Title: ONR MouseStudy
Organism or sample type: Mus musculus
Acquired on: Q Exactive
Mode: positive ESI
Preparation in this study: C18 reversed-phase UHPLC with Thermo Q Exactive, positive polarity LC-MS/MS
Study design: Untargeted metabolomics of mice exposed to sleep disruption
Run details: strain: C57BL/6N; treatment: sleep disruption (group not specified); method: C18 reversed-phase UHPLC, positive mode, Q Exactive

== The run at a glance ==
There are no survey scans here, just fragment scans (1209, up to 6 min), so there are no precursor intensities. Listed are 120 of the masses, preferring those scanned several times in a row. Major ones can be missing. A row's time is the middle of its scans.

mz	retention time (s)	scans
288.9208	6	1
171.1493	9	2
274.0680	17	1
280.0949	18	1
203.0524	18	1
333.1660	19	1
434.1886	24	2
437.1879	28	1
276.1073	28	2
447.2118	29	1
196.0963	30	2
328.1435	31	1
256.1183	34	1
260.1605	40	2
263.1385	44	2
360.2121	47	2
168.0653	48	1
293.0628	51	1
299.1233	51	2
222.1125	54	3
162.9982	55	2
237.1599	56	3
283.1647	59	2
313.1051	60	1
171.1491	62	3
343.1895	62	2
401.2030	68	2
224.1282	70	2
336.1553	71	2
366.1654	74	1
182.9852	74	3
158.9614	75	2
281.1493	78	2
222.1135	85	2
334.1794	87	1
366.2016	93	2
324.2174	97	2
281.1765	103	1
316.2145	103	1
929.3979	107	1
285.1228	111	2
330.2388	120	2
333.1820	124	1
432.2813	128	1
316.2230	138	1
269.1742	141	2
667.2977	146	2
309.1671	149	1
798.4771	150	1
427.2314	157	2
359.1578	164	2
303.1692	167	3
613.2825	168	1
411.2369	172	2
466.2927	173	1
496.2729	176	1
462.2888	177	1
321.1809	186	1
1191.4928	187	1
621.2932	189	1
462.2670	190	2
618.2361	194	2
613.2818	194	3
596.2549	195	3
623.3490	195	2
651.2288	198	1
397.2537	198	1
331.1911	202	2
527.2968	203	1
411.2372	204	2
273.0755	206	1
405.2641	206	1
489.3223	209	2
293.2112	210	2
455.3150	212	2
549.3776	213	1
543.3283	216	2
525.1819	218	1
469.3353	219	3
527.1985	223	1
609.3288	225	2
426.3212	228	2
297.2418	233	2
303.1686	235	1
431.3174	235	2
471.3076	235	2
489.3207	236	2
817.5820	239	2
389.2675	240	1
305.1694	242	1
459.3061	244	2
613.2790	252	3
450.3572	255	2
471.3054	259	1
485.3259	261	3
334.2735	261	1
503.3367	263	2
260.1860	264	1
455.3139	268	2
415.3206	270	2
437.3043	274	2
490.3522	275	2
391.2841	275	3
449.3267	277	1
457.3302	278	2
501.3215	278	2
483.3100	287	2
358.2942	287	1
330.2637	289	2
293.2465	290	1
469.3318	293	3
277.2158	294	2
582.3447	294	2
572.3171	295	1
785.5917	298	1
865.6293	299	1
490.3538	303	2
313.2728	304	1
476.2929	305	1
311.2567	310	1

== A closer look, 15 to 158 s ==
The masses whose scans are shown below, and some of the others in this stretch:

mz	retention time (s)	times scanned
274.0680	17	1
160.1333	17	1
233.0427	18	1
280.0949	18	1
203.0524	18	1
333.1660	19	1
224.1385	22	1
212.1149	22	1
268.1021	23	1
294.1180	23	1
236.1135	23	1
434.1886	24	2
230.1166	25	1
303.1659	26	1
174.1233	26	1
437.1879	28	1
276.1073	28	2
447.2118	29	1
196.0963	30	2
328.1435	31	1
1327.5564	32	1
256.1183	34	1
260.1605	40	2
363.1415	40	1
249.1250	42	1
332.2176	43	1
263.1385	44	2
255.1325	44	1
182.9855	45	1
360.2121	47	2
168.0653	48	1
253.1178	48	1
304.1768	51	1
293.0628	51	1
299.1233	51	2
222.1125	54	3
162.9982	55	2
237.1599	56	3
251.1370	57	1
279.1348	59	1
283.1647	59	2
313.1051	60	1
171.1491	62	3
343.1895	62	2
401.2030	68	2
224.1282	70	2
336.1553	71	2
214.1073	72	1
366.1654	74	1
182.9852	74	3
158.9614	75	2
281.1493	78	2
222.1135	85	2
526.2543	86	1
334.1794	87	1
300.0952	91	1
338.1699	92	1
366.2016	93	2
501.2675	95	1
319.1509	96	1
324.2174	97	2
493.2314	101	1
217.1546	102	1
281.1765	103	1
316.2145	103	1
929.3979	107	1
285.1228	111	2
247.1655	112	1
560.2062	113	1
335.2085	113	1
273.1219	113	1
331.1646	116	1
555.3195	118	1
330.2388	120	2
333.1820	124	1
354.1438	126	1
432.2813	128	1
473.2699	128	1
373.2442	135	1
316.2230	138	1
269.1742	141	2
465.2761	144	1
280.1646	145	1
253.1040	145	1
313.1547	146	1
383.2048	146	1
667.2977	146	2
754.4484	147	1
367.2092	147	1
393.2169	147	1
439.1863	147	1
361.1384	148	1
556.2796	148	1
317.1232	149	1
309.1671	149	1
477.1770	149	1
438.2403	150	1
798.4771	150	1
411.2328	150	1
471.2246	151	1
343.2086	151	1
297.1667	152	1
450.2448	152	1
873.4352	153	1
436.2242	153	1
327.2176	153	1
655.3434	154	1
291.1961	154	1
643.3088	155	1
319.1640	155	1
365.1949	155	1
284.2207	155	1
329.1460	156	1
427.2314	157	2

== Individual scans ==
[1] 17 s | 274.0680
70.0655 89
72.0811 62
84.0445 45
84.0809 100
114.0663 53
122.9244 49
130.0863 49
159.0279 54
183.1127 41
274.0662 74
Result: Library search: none. Ranked ion formulas (unconfirmed): C7H17NO8P+, score 0.09. By mass alone: 84.0809 C5H10N+, 84.0445 C4H6NO+, 72.0811 C4H10N+, 70.0655 C4H8N+. Often a marker: 84.0809 (lysine or pipecolate immonium), 84.0445 (glutamate or glutamine fragment), 70.0655 (proline immonium); isomers are possible.

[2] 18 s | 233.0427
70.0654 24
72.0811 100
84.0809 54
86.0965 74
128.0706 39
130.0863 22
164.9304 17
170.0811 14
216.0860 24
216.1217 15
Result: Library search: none. Formula: undetermined. By mass alone: 84.0809 C5H10N+, 72.0811 C4H10N+, 70.0654 C4H8N+. Often a marker: 84.0809 (lysine or pipecolate immonium), 70.0654 (proline immonium); isomers are possible.

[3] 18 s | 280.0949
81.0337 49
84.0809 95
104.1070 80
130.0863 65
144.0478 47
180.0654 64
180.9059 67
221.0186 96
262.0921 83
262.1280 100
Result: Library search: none. Formula: undetermined. By mass alone: 104.1070 C5H14NO+, 84.0809 C5H10N+. Often a marker: 104.1070 (choline), 84.0809 (lysine or pipecolate immonium); isomers are possible.

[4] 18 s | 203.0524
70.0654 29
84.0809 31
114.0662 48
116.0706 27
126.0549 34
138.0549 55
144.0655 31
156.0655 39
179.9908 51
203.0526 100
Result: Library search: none. Formula: undetermined.

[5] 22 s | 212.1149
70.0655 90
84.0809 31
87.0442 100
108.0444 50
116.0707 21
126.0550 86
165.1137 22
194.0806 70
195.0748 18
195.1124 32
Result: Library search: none. Formula: undetermined. By mass alone: 84.0809 C5H10N+, 70.0655 C4H8N+. Often a marker: 84.0809 (lysine or pipecolate immonium), 70.0655 (proline immonium); isomers are possible.

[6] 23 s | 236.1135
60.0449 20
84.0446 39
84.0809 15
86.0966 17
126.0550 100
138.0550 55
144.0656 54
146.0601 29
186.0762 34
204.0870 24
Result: Composition C9H18NO6+; not identified further. Estimated probability 1.00.
Annotated peaks: m/z 204.0870 C8H14NO5+; m/z 186.0762 C8H12NO4+; m/z 146.0601 C9H8NO+; m/z 144.0656 C6H10NO3+; m/z 138.0550 C7H8NO2+; m/z 126.0550 C6H8NO2+; m/z 86.0966 C5H12N+; m/z 84.0809 C5H10N+; m/z 84.0446 C4H6NO+; m/z 60.0449 C2H6NO+

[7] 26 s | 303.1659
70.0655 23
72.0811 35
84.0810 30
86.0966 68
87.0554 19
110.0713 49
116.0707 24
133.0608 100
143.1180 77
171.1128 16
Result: C12H23N4O5+; most likely C12H22N4O5 as [M+H]+. No structure assigned. Estimated probability 0.96. Class: Polypeptides.
Annotated peaks: m/z 171.1128 C8H15N2O2+; m/z 143.1180 C7H15N2O+; m/z 133.0608 C4H9N2O3+; m/z 116.0707 C5H10NO2+; m/z 110.0713 C5H8N3+; m/z 87.0554 C3H7N2O+; m/z 86.0966 C5H12N+; m/z 84.0810 C5H10N+; m/z 72.0811 C4H10N+; m/z 70.0655 C4H8N+

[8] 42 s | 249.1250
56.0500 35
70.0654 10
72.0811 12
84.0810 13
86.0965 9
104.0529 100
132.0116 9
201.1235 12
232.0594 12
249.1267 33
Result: C10H20N2O3S, [M+H]+: met-val or an isomer (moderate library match). CSCCC(N)C(=O)NC(C(=O)O)C(C)C.
Annotated peaks: m/z 249.1267 C10H21N2O3S+ precursor; m/z 201.1235 C9H17N2O3+; m/z 104.0529 C4H10NS+; m/z 86.0965 C5H12N+; m/z 84.0810 C5H10N+; m/z 72.0811 C4H10N+; m/z 70.0654 C4H8N+; m/z 56.0500 C3H6N+

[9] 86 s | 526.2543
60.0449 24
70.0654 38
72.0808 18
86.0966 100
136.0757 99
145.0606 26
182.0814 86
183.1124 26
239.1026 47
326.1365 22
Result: C23H36N5O9+; most likely C23H35N5O9 as [M+H]+. No structure assigned. Estimated probability 0.93.
Ranked candidates for C23H35N5O9 [M+H]+: CC(C)CC(N)C(=O)NC(CO)C(=O)NC(CO)C(=O)NCC(=O)NC(Cc1ccc(O)cc1)C(=O)O (in silico) (21%); something else (79%)
Annotated peaks: m/z 239.1026 C11H15N2O4+; m/z 183.1124 C9H15N2O2+; m/z 182.0814 C9H12NO3+; m/z 145.0606 C5H9N2O3+; m/z 136.0757 C8H10NO+; m/z 86.0966 C5H12N+; m/z 72.0808 C4H10N+; m/z 70.0654 C4H8N+; m/z 60.0449 C2H6NO+

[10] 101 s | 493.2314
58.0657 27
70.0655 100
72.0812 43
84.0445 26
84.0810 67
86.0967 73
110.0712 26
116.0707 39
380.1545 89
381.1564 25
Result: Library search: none. Formula: undetermined. By mass alone: 116.0707 C5H10NO2+, 86.0967 C5H12N+, 84.0810 C5H10N+, 84.0445 C4H6NO+, 72.0812 C4H10N+, 70.0655 C4H8N+, 58.0657 C3H8N+. Often a marker: 86.0967 (leucine or isoleucine immonium), 84.0810 (lysine or pipecolate immonium), 84.0445 (glutamate or glutamine fragment); isomers are possible.

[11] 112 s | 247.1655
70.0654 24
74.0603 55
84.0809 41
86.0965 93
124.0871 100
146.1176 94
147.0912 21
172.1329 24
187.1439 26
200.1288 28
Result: Possibly a dimer of the ion at 124.0871. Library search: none. Formula: undetermined. Precursor loses C2H4O2 to 187.1439, C2H5NO2 to 172.1329. By mass alone: 86.0965 C5H12N+, 84.0809 C5H10N+, 74.0603 C3H8NO+, 70.0654 C4H8N+. Often a marker: 86.0965 (leucine or isoleucine immonium), 84.0809 (lysine or pipecolate immonium), 70.0654 (proline immonium); isomers are possible.

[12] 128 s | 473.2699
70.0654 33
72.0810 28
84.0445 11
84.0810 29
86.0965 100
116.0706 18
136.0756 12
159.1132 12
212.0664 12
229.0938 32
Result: C20H37N6O7+; most likely C20H36N6O7 as [M+H]+. No structure assigned. Estimated probability 0.84.
Annotated peaks: m/z 229.0938 C8H13N4O4+; m/z 212.0664 C8H10N3O4+; m/z 159.1132 C7H15N2O2+; m/z 136.0756 C8H10NO+; m/z 116.0706 C5H10NO2+; m/z 86.0965 C5H12N+; m/z 84.0810 C5H10N+; m/z 84.0445 C4H6NO+; m/z 72.0810 C4H10N+; m/z 70.0654 C4H8N+

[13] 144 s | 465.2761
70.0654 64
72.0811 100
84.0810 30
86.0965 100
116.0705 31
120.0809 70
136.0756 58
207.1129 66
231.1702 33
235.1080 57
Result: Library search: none. Formula: undetermined. By mass alone: 120.0809 C8H10N+, 116.0705 C5H10NO2+, 86.0965 C5H12N+, 84.0810 C5H10N+, 72.0811 C4H10N+, 70.0654 C4H8N+. Often a marker: 120.0809 (phenylalanine immonium), 86.0965 (leucine or isoleucine immonium), 84.0810 (lysine or pipecolate immonium); isomers are possible.

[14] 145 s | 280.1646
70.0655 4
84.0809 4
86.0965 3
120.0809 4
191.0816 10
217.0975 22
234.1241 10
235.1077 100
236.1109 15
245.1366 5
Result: Tentative composition C14H22N3O3+. Estimated probability 0.66.
Annotated peaks: m/z 235.1077 C12H15N2O3+; m/z 234.1241 C12H16N3O2+; m/z 217.0975 C12H13N2O2+; m/z 191.0816 C10H11N2O2+; m/z 120.0809 C8H10N+

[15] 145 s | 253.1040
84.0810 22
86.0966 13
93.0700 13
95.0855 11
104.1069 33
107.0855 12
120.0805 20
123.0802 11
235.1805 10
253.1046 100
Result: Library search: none. Ranked ion formulas (unconfirmed): C9H21N2O2S2+, score 0.11. By mass alone: 120.0805 C8H10N+, 107.0855 C8H11+, 104.1069 C5H14NO+, 95.0855 C7H11+, 93.0700 C7H9+. Often a marker: 120.0805 (phenylalanine immonium), 104.1069 (choline); isomers are possible.

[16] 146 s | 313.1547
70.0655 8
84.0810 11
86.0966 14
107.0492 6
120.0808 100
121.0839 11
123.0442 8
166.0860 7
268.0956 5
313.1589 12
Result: [M+H]+ of C18H20N2O3; a weak lead is Phe-Phe, NC(Cc1ccccc1)C(=O)NC(Cc1ccccc1)C(=O)O or something close to it. A better scan would help confirm this. Estimated probability 0.51.
Annotated peaks: m/z 268.0956 C16H14NO3+; m/z 166.0860 C9H12NO2+; m/z 123.0442 C7H7O2+; m/z 120.0808 C8H10N+; m/z 107.0492 C7H7O+; m/z 86.0966 C5H12N+; m/z 84.0810 C5H10N+; m/z 70.0655 C4H8N+

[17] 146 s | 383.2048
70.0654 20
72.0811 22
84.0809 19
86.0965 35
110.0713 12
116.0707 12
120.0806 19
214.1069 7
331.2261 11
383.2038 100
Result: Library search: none. Formula: undetermined. By mass alone: 120.0806 C8H10N+, 116.0707 C5H10NO2+, 86.0965 C5H12N+, 84.0809 C5H10N+, 72.0811 C4H10N+, 70.0654 C4H8N+. Often a marker: 120.0806 (phenylalanine immonium), 86.0965 (leucine or isoleucine immonium), 84.0809 (lysine or pipecolate immonium); isomers are possible.

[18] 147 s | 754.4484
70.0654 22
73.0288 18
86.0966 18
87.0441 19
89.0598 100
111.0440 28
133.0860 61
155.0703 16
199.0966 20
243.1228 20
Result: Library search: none. Formula: undetermined. By mass alone: 89.0598 C4H9O2+, 87.0441 C4H7O2+, 86.0966 C5H12N+, 73.0288 C3H5O2+, 70.0654 C4H8N+. Often a marker: 89.0598 (polyethylene glycol unit), 86.0966 (leucine or isoleucine immonium), 70.0654 (proline immonium); isomers are possible.

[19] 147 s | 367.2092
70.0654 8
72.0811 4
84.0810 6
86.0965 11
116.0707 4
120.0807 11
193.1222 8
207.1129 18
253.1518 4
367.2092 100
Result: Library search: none. Formula: undetermined. By mass alone: 120.0807 C8H10N+, 116.0707 C5H10NO2+, 86.0965 C5H12N+, 84.0810 C5H10N+, 72.0811 C4H10N+, 70.0654 C4H8N+. Often a marker: 120.0807 (phenylalanine immonium), 86.0965 (leucine or isoleucine immonium), 84.0810 (lysine or pipecolate immonium); isomers are possible.

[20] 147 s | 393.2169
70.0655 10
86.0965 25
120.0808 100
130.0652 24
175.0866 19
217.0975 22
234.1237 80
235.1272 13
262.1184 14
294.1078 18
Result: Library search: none. Ranked ion formulas (unconfirmed): C24H29N2O3+, score 0.36. By mass alone: 130.0652 C9H8N+, 120.0808 C8H10N+, 86.0965 C5H12N+, 70.0655 C4H8N+. Often a marker: 130.0652 (indole methylene), 120.0808 (phenylalanine immonium), 86.0965 (leucine or isoleucine immonium); isomers are possible.

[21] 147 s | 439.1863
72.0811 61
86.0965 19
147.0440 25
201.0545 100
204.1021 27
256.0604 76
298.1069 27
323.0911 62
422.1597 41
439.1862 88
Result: C24H27N2O6+; most likely C24H26N2O6 as [M+H]+. No structure assigned. Estimated probability 0.85.
Annotated peaks: m/z 439.1862 C24H27N2O6+ precursor; m/z 422.1597 C24H24NO6+; m/z 323.0911 C19H15O5+; m/z 298.1069 C17H16NO4+; m/z 256.0604 C14H10NO4+; m/z 204.1021 C12H14NO2+; m/z 201.0545 C12H9O3+; m/z 147.0440 C9H7O2+; m/z 86.0965 C5H12N+; m/z 72.0811 C4H10N+

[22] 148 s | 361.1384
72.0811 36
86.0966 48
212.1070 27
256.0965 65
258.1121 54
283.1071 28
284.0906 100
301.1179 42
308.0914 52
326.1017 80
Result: Tentative composition C18H21N2O6+. The call may need more than this one scan. Estimated probability 0.53.
Annotated peaks: m/z 326.1017 C18H16NO5+; m/z 308.0914 C18H14NO4+; m/z 301.1179 C16H17N2O4+; m/z 284.0906 C16H14NO4+; m/z 283.1071 C16H15N2O3+; m/z 258.1121 C15H16NO3+; m/z 256.0965 C15H14NO3+; m/z 212.1070 C14H14NO+; m/z 86.0966 C5H12N+; m/z 72.0811 C4H10N+

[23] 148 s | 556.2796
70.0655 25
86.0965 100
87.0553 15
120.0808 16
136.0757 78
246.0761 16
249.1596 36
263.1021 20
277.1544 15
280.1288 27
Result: C28H38N5O7+; most likely C28H37N5O7 as [M+H]+. No structure assigned. Estimated probability 0.98. Class: Polypeptides.
Ranked candidates for C28H37N5O7 [M+H]+: CCC(C)C(N)C(=O)NC(Cc1ccc(O)cc1)C(=O)NC(CC(N)=O)C(=O)NC(Cc1ccccc1)C(=O)O (in silico) (12%); something else (88%)
Annotated peaks: m/z 280.1288 C13H18N3O4+; m/z 277.1544 C15H21N2O3+; m/z 263.1021 C13H15N2O4+; m/z 249.1596 C14H21N2O2+; m/z 136.0757 C8H10NO+; m/z 120.0808 C8H10N+; m/z 87.0553 C3H7N2O+; m/z 86.0965 C5H12N+; m/z 70.0655 C4H8N+

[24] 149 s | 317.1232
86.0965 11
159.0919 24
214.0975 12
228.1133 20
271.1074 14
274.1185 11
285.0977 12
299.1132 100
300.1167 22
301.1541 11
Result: Tentative composition C15H17N4O4+. A better scan would help confirm this. Estimated probability 0.74.
Annotated peaks: m/z 299.1132 C15H15N4O3+; m/z 285.0977 C14H13N4O3+; m/z 274.1185 C14H16N3O3+; m/z 228.1133 C13H14N3O+; m/z 214.0975 C12H12N3O+; m/z 159.0919 C10H11N2+; m/z 86.0965 C5H12N+

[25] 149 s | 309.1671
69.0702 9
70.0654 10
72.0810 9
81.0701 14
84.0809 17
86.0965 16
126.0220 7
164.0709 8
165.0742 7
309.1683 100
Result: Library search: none. Formula: undetermined. By mass alone: 86.0965 C5H12N+, 84.0809 C5H10N+, 81.0701 C6H9+, 72.0810 C4H10N+, 70.0654 C4H8N+, 69.0702 C5H9+. Often a marker: 86.0965 (leucine or isoleucine immonium), 84.0809 (lysine or pipecolate immonium), 70.0654 (proline immonium); isomers are possible.

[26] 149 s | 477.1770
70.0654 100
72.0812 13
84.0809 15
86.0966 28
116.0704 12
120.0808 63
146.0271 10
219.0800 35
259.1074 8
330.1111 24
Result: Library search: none. Formula: undetermined. By mass alone: 120.0808 C8H10N+, 116.0704 C5H10NO2+, 86.0966 C5H12N+, 84.0809 C5H10N+, 72.0812 C4H10N+, 70.0654 C4H8N+. Often a marker: 120.0808 (phenylalanine immonium), 86.0966 (leucine or isoleucine immonium), 70.0654 (proline immonium); isomers are possible.

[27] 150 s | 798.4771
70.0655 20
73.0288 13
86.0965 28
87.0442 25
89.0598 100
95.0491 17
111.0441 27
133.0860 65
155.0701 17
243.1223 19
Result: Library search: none. Formula: undetermined. By mass alone: 89.0598 C4H9O2+, 87.0442 C4H7O2+, 86.0965 C5H12N+, 73.0288 C3H5O2+, 70.0655 C4H8N+. Often a marker: 89.0598 (polyethylene glycol unit), 86.0965 (leucine or isoleucine immonium), 70.0655 (proline immonium); isomers are possible.

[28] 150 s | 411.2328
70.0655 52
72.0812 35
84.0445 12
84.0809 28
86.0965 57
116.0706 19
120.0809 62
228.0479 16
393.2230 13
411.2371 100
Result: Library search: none. Ranked ion formulas (unconfirmed): C17H35N2O9+, score 0.57. The first would be C17H34N2O9 as [M+H]+. Under C17H35N2O9+: assigned product ions: 393.2230 C17H33N2O8+, 120.0809 C8H10N+, 116.0706 C5H10NO2+, 86.0965 C5H12N+, 84.0809 C5H10N+, 84.0445 C4H6NO+, 72.0812 C4H10N+, 70.0655 C4H8N+. Precursor loses H2O to 393.2230.

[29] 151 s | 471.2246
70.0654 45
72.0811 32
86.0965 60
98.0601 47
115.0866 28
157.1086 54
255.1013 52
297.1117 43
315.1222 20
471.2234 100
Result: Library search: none. Formula: undetermined. By mass alone: 115.0866 C5H11N2O+, 86.0965 C5H12N+, 72.0811 C4H10N+, 70.0654 C4H8N+. Often a marker: 86.0965 (leucine or isoleucine immonium), 70.0654 (proline immonium); isomers are possible.

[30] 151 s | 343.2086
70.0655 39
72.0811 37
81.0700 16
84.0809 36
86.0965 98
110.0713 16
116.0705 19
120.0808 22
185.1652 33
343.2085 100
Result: Tentative composition C14H27N6O4+. The call may need more than this one scan. Estimated probability 0.58.
Ranked candidates for C14H26N6O4 [M+H]+: alanylprolylarginine, CC(N)C(=O)N1CCCC1C(=O)NC(CCCN=C(N)N)C(=O)O (30%); something else (70%)
Annotated peaks: m/z 343.2085 C14H27N6O4+ precursor; m/z 185.1652 C10H21N2O+; m/z 120.0808 C8H10N+; m/z 116.0705 C5H10NO2+; m/z 110.0713 C5H8N3+; m/z 86.0965 C5H12N+; m/z 84.0809 C5H10N+; m/z 81.0700 C6H9+; m/z 72.0811 C4H10N+; m/z 70.0655 C4H8N+

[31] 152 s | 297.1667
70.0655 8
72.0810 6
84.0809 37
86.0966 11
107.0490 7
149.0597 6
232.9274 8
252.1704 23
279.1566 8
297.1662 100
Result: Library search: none. Formula: undetermined. Precursor loses H2O to 279.1566. By mass alone: 86.0966 C5H12N+, 84.0809 C5H10N+, 72.0810 C4H10N+, 70.0655 C4H8N+. Often a marker: 86.0966 (leucine or isoleucine immonium), 84.0809 (lysine or pipecolate immonium), 70.0655 (proline immonium); isomers are possible.

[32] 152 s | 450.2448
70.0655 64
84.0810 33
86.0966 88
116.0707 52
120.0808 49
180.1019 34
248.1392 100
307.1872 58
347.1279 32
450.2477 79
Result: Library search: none. Formula: undetermined. By mass alone: 120.0808 C8H10N+, 116.0707 C5H10NO2+, 86.0966 C5H12N+, 84.0810 C5H10N+, 70.0655 C4H8N+. Often a marker: 120.0808 (phenylalanine immonium), 86.0966 (leucine or isoleucine immonium), 84.0810 (lysine or pipecolate immonium); isomers are possible.

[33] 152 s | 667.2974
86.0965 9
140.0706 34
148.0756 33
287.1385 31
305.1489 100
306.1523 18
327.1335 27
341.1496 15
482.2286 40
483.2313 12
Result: C34H43N4O10+; most likely C34H42N4O10 as [M+H]+. No structure assigned. Estimated probability 0.76.
Ranked candidates for C34H42N4O10 [M+H]+: COC(=O)C1C(=O)c2c([nH]c(CC3NC(=O)C(C)=C3CCO)c2C)C1c1[nH]c(CC2NC(=O)C(C(O)CO)=C2C)c(C)c1CCC(=O)O (in silico) (7%); Cc1c(C=O)[nH]c(Cc2[nH]c3c(c2C)C(=O)C(C(=O)O)C3c2[nH]c(CC3NC(=O)C(C(O)CO)C3C)c(C)c2CCC(=O)O)c1CCO (in silico) (3%); something else (90%)
Annotated peaks: m/z 482.2286 C26H32N3O6+; m/z 341.1496 C19H21N2O4+; m/z 327.1335 C18H19N2O4+; m/z 305.1489 C16H21N2O4+; m/z 287.1385 C16H19N2O3+; m/z 148.0756 C9H10NO+; m/z 140.0706 C7H10NO2+; m/z 86.0965 C5H12N+

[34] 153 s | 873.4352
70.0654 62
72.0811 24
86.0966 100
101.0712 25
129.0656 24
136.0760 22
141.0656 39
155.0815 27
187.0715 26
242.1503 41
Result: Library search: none. Formula: undetermined. By mass alone: 141.0656 C6H9N2O2+, 136.0760 C8H10NO+, 129.0656 C5H9N2O2+, 101.0712 C4H9N2O+, 86.0966 C5H12N+, 72.0811 C4H10N+, 70.0654 C4H8N+. Often a marker: 136.0760 (tyrosine immonium), 86.0966 (leucine or isoleucine immonium), 70.0654 (proline immonium); isomers are possible.

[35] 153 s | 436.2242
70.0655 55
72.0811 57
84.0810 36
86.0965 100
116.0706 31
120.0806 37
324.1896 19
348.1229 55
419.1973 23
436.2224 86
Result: C25H30N3O4+; most likely C25H29N3O4 as [M+H]+. No structure assigned. Estimated probability 0.86.
Ranked candidates for C25H29N3O4 [M+H]+: Cadabicine, O=C1C=Cc2ccc(O)c(c2)Oc2ccc(cc2)C=CC(=O)NCCCNCCCCN1 (22%); O=C1C=Cc2ccc(cc2)Oc2cc(ccc2O)C=CC(=O)NCCCNCCCCN1 (in silico) (6%); something else (72%)
Annotated peaks: m/z 436.2224 C25H30N3O4+ precursor; m/z 419.1973 C25H27N2O4+; m/z 348.1229 C21H18NO4+; m/z 120.0806 C8H10N+; m/z 116.0706 C5H10NO2+; m/z 86.0965 C5H12N+; m/z 84.0810 C5H10N+; m/z 72.0811 C4H10N+; m/z 70.0655 C4H8N+

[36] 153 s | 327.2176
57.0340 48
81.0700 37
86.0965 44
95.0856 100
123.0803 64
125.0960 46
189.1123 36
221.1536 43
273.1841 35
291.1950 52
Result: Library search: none. Formula: undetermined. By mass alone: 95.0856 C7H11+, 86.0965 C5H12N+, 81.0700 C6H9+, 57.0340 C3H5O+. Often a marker: 86.0965 (leucine or isoleucine immonium); isomers are possible.

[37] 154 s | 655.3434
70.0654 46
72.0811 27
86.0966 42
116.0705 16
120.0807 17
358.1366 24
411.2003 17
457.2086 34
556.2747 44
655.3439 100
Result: Tentative composition C31H48N6NaO8+. Estimated probability 0.68.
Annotated peaks: m/z 655.3439 C31H48N6NaO8+ precursor; m/z 120.0807 C8H10N+; m/z 116.0705 C5H10NO2+; m/z 86.0966 C5H12N+; m/z 72.0811 C4H10N+; m/z 70.0654 C4H8N+

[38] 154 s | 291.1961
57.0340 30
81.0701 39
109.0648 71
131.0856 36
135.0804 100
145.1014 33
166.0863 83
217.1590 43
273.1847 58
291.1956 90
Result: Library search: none. Formula: undetermined. Precursor loses H2O to 273.1847. By mass alone: 145.1014 C11H13+, 131.0856 C10H11+, 81.0701 C6H9+, 57.0340 C3H5O+.

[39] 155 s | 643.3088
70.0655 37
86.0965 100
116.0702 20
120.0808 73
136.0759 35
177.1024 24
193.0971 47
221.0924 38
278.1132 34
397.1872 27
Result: C31H43N6O9+; most likely C31H42N6O9 as [M+H]+. No structure assigned. Estimated probability 0.97. Class: Polypeptides.
Annotated peaks: m/z 278.1132 C13H16N3O4+; m/z 221.0924 C11H13N2O3+; m/z 193.0971 C10H13N2O2+; m/z 177.1024 C10H13N2O+; m/z 136.0759 C8H10NO+; m/z 120.0808 C8H10N+; m/z 116.0702 C5H10NO2+; m/z 86.0965 C5H12N+; m/z 70.0655 C4H8N+

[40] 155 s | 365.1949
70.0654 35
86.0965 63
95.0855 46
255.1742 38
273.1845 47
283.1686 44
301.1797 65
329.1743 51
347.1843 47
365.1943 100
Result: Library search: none. Formula: undetermined. Precursor loses H2O to 347.1843, 2 H2O to 329.1743, CH2O2 + H2O to 301.1797. By mass alone: 95.0855 C7H11+, 86.0965 C5H12N+, 70.0654 C4H8N+. Often a marker: 86.0965 (leucine or isoleucine immonium), 70.0654 (proline immonium); isomers are possible.

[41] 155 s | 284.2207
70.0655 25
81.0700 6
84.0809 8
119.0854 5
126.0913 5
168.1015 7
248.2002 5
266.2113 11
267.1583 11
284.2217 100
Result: C16H30NO3+; most likely C16H29NO3 as [M+H]+. No structure assigned. Estimated probability 0.71.
Annotated peaks: m/z 284.2217 C16H30NO3+ precursor; m/z 266.2113 C16H28NO2+; m/z 248.2002 C16H26NO+; m/z 168.1015 C9H14NO2+; m/z 126.0913 C7H12NO+; m/z 119.0854 C9H11+; m/z 84.0809 C5H10N+; m/z 81.0700 C6H9+; m/z 70.0655 C4H8N+

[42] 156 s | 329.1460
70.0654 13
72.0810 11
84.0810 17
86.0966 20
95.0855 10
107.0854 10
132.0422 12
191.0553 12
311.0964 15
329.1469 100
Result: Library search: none. Formula: undetermined. By mass alone: 107.0854 C8H11+, 95.0855 C7H11+, 86.0966 C5H12N+, 84.0810 C5H10N+, 72.0810 C4H10N+, 70.0654 C4H8N+. Often a marker: 86.0966 (leucine or isoleucine immonium), 84.0810 (lysine or pipecolate immonium), 70.0654 (proline immonium); isomers are possible.

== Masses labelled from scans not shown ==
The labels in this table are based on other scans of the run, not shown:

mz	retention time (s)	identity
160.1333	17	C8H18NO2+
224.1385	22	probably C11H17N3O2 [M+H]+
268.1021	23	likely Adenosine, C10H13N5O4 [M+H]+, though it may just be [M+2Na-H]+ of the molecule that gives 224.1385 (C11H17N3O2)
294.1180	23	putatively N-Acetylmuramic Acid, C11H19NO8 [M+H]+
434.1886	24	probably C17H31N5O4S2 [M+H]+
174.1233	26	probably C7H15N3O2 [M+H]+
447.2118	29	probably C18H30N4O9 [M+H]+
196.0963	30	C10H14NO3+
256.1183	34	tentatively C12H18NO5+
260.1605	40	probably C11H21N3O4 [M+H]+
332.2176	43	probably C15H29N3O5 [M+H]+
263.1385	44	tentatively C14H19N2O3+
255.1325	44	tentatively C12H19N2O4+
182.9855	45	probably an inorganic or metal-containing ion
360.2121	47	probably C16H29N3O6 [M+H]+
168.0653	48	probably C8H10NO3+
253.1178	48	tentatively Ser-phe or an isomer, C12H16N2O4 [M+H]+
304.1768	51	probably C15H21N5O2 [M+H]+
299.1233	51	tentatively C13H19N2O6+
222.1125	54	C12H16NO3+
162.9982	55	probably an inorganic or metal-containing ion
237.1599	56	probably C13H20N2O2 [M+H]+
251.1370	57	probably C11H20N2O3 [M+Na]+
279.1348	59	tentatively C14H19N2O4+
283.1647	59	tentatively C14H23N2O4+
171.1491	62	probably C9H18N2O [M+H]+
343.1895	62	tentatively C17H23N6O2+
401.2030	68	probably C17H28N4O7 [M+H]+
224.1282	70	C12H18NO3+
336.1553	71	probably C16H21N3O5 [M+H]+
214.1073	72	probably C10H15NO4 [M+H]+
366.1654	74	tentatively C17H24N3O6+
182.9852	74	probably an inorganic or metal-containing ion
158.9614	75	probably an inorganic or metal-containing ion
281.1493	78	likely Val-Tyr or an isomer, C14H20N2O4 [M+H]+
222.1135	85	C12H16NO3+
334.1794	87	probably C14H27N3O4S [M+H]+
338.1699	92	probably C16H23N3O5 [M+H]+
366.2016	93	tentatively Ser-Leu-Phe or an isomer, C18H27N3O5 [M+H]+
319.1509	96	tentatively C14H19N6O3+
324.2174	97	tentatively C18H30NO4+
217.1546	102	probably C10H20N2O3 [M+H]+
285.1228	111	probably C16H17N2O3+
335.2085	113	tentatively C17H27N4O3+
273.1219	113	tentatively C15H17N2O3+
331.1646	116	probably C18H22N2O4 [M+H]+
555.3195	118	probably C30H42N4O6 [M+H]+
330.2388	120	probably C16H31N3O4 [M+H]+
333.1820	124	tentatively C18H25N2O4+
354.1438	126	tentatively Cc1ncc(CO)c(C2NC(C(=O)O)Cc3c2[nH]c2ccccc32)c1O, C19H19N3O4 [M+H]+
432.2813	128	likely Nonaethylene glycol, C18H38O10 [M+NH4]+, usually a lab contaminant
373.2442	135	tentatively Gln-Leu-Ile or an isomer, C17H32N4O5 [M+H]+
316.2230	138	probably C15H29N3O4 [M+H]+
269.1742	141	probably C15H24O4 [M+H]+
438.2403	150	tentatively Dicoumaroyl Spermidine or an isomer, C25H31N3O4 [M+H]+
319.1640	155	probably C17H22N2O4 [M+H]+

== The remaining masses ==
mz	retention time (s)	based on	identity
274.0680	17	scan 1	unlabelled
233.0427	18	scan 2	unlabelled
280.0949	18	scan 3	unlabelled
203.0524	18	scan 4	unlabelled
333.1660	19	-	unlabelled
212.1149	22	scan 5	unlabelled
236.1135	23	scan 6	C9H18NO6+
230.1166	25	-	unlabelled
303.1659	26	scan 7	probably C12H22N4O5 [M+H]+
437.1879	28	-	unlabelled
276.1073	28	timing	probably [M+H-H2O]+ of the molecule that gives 294.1180 (putatively N-Acetylmuramic Acid)
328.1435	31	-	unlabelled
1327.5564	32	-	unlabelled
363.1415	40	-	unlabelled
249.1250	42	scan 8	tentatively met-val or an isomer, C10H20N2O3S [M+H]+
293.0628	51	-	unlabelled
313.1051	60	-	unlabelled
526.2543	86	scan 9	probably C23H35N5O9 [M+H]+
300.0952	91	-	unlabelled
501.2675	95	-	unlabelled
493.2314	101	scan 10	unlabelled
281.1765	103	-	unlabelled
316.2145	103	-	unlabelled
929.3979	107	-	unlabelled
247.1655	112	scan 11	unlabelled
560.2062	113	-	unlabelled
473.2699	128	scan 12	probably C20H36N6O7 [M+H]+
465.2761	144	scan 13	unlabelled
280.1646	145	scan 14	tentatively C14H22N3O3+
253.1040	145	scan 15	unlabelled
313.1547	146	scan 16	tentatively Phe-Phe or an isomer, C18H20N2O3 [M+H]+
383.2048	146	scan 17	unlabelled
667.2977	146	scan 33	probably C34H42N4O10 [M+H]+
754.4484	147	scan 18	unlabelled
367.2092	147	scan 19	unlabelled
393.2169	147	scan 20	unlabelled
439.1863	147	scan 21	probably C24H26N2O6 [M+H]+
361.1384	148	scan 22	tentatively C18H21N2O6+
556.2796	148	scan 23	probably C28H37N5O7 [M+H]+
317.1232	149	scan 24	tentatively C15H17N4O4+
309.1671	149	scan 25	unlabelled
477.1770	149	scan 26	unlabelled
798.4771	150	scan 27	unlabelled
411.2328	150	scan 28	unlabelled
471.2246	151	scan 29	unlabelled
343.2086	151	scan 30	tentatively C14H27N6O4+
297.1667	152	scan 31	unlabelled
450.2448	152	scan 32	unlabelled
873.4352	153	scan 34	unlabelled
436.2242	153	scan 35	probably C25H29N3O4 [M+H]+
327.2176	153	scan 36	unlabelled
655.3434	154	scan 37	tentatively C31H48N6NaO8+
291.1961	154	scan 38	unlabelled
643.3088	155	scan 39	probably C31H42N6O9 [M+H]+
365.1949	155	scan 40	unlabelled
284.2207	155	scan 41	probably C16H29NO3 [M+H]+
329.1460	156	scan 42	unlabelled
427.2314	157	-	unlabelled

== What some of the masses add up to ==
- At 23 s, 2 masses probably come from one molecule, putatively N-Acetylmuramic Acid (C11H19NO8): 294.1180 [M+H]+ and 276.1073 [M+H-H2O]+.